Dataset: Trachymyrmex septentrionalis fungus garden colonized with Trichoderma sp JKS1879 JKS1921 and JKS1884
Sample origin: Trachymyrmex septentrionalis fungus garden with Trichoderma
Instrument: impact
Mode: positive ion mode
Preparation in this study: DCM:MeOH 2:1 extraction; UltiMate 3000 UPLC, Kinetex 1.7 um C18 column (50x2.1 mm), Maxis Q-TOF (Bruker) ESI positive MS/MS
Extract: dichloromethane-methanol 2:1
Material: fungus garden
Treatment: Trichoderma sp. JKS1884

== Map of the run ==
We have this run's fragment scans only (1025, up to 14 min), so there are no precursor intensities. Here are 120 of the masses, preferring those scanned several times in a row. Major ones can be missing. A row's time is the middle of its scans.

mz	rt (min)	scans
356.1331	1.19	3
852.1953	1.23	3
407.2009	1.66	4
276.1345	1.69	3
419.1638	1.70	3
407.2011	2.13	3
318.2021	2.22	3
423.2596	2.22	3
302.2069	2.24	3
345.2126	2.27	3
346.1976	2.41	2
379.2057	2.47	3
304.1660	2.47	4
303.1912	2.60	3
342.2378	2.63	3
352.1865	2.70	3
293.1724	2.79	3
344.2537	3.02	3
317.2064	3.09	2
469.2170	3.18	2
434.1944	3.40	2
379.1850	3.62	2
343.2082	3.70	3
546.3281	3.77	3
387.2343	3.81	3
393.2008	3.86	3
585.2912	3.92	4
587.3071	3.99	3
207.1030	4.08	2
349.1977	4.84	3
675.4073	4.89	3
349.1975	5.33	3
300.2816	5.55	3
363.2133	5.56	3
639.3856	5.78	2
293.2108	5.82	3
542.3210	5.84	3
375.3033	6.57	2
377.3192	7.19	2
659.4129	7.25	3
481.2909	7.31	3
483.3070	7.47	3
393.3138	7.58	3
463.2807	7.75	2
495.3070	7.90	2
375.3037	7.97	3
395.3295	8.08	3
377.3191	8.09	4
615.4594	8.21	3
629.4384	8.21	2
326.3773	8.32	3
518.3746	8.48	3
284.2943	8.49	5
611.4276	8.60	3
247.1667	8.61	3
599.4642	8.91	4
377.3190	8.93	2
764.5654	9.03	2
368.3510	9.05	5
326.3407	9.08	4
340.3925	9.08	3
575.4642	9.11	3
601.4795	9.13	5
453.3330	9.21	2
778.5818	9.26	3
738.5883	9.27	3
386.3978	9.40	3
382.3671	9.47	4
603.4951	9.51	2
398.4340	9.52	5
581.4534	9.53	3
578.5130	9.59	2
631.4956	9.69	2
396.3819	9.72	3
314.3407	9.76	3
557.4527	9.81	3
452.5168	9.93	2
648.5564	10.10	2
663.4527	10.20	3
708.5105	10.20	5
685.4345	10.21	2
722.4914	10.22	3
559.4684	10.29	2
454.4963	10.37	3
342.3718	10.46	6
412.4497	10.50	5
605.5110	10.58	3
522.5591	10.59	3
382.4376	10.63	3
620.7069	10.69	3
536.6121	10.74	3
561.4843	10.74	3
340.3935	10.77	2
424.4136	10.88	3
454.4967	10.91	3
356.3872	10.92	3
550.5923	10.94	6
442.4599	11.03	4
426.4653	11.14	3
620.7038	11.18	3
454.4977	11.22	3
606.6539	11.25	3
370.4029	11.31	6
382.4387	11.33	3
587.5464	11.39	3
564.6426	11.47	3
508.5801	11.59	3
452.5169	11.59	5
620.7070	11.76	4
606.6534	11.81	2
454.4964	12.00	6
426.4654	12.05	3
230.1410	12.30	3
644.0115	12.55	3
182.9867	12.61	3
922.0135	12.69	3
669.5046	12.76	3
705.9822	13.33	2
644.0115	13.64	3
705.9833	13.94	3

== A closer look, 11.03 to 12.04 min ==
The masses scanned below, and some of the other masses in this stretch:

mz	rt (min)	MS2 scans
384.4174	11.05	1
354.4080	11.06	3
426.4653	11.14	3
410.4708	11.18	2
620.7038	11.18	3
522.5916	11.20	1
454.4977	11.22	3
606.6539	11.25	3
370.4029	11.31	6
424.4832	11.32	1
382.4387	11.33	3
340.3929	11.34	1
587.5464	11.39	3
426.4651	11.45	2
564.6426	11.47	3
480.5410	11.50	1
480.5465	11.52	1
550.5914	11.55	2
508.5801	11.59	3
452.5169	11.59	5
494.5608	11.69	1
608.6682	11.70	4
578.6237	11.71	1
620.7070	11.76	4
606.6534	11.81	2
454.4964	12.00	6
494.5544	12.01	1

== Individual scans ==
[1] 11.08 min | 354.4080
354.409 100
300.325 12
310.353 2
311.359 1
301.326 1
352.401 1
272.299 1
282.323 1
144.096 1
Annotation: Ion formula probably C24H52N+. A better scan would help confirm this.

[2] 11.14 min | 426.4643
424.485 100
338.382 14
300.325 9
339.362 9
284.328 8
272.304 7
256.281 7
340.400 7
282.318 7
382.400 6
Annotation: Ion formula probably C28H60NO+. A better scan would help confirm this. Much of the strong signal is not assigned to this ion.

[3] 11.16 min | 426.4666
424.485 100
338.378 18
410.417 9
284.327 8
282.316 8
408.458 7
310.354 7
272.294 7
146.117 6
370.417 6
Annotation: Ion formula probably C28H60NO+. A better scan would help confirm this. Much of the strong signal is not assigned to this ion.

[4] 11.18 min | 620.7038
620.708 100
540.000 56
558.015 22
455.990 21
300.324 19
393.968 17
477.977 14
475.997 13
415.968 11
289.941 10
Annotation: Likely inorganic or metal-containing ion. A better scan would help confirm this.

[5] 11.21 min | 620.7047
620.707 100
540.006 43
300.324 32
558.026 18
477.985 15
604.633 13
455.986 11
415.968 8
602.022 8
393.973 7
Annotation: Likely inorganic or metal-containing ion. A better scan would help confirm this.

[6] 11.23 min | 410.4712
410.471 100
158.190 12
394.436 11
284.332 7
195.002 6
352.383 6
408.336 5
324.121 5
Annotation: Ion formula C28H60N+; adduct and structure open.

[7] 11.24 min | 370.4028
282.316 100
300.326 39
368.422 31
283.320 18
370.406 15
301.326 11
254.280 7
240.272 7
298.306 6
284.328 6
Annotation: Ion formula probably C24H52NO+. A better scan would help confirm this.
Fragment ions: 282.316: C19H40N+ (loss of C5H12O); 300.326: C19H42NO+ (loss of C5H10); 370.406: C24H52NO+ (precursor)

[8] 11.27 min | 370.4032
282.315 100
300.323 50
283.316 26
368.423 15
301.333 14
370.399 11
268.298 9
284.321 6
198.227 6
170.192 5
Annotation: Ion formula probably C24H52NO+. A better scan would help confirm this.

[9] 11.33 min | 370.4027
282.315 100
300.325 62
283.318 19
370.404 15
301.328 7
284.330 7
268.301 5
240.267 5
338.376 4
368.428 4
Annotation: Ion formula probably C24H52NO+. A better scan would help confirm this.
Fragment ions: 268.301: C18H38N+; 282.315: C19H40N+ (loss of C5H12O); 300.325: C19H42NO+ (loss of C5H10); 370.404: C24H52NO+ (precursor)

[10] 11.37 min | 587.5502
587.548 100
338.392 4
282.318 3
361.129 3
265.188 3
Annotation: Ion formula probably C36H72N2NaO2+. This ion alone may not settle the call.
Fragment ions: 282.318: C19H40N+; 587.548: C36H72N2NaO2+ (precursor)

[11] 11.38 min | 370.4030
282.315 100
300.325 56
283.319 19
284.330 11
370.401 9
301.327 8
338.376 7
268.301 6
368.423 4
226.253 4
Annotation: Ion formula probably C24H52NO+. A better scan would help confirm this.
Fragment ions: 268.301: C18H38N+; 282.315: C19H40N+ (loss of C5H12O)

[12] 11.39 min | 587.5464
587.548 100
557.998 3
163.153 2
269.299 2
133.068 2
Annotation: Ion formula C36H72N2NaO2+; adduct and structure open. This ion alone may not settle the call.

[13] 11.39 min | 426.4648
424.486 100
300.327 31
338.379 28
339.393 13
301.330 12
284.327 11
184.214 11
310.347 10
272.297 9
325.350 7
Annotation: Ion formula probably C28H60NO+. A better scan would help confirm this. Much of the strong signal is not assigned to this ion.

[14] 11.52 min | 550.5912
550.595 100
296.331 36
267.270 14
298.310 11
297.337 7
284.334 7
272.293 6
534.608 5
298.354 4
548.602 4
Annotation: Ion formula probably C37H76NO+.
Fragment ions: 267.270: C18H35O+; 284.334: C19H42N+; 296.331: C20H42N+; 550.595: C37H76NO+ (precursor)

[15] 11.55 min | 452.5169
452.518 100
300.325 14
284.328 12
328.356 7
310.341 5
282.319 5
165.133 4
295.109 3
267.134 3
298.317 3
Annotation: Ion formula probably C31H66N+.

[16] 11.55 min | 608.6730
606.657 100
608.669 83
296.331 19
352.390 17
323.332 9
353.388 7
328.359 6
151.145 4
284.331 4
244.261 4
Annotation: Ion formula probably C41H86NO+. A better scan would help confirm this.

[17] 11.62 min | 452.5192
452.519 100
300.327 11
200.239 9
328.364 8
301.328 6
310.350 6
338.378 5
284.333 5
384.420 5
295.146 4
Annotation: Ion formula probably C31H66N+. A better scan would help confirm this.

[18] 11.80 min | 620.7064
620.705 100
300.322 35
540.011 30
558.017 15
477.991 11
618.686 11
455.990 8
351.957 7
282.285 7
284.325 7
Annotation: Likely inorganic or metal-containing ion. A better scan would help confirm this.

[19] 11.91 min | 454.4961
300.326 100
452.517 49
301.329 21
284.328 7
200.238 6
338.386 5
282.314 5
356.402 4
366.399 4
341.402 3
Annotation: Ion formula probably C30H64NO+.
Fragment ions: 200.238: C13H30N+; 300.326: C19H42NO+

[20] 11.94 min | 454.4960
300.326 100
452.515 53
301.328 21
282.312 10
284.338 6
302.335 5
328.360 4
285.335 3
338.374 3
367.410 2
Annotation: Ion formula probably C30H64NO+.
Fragment ions: 300.326: C19H42NO+; 328.360: C21H46NO+

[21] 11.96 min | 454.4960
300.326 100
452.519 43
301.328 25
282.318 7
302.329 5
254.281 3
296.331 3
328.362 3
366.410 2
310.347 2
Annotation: Ion formula probably C30H64NO+.
Fragment ions: 282.318: C19H40N+; 300.326: C19H42NO+

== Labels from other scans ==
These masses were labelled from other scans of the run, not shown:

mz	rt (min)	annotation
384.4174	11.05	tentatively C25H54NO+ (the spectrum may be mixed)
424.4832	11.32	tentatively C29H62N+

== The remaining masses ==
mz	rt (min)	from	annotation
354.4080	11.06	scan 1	tentatively C24H52N+
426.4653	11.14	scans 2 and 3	tentatively C28H60NO+ (the spectrum may be mixed)
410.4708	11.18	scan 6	probably C28H60N+
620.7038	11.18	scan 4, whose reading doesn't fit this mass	not assigned
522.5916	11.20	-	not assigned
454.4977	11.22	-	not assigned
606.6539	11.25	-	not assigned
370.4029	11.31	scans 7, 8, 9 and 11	tentatively C24H52NO+
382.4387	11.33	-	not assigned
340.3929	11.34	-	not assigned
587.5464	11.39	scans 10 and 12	tentatively C36H72N2NaO2+
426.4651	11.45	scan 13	tentatively C28H60NO+ (the spectrum may be mixed)
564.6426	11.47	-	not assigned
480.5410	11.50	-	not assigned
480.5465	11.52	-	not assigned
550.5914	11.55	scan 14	tentatively C37H76NO+
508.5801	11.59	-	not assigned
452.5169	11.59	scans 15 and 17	tentatively C31H66N+
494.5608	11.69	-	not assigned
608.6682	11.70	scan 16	tentatively C41H86NO+
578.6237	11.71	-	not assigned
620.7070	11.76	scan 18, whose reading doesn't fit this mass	not assigned
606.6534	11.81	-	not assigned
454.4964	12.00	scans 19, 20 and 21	tentatively C30H64NO+
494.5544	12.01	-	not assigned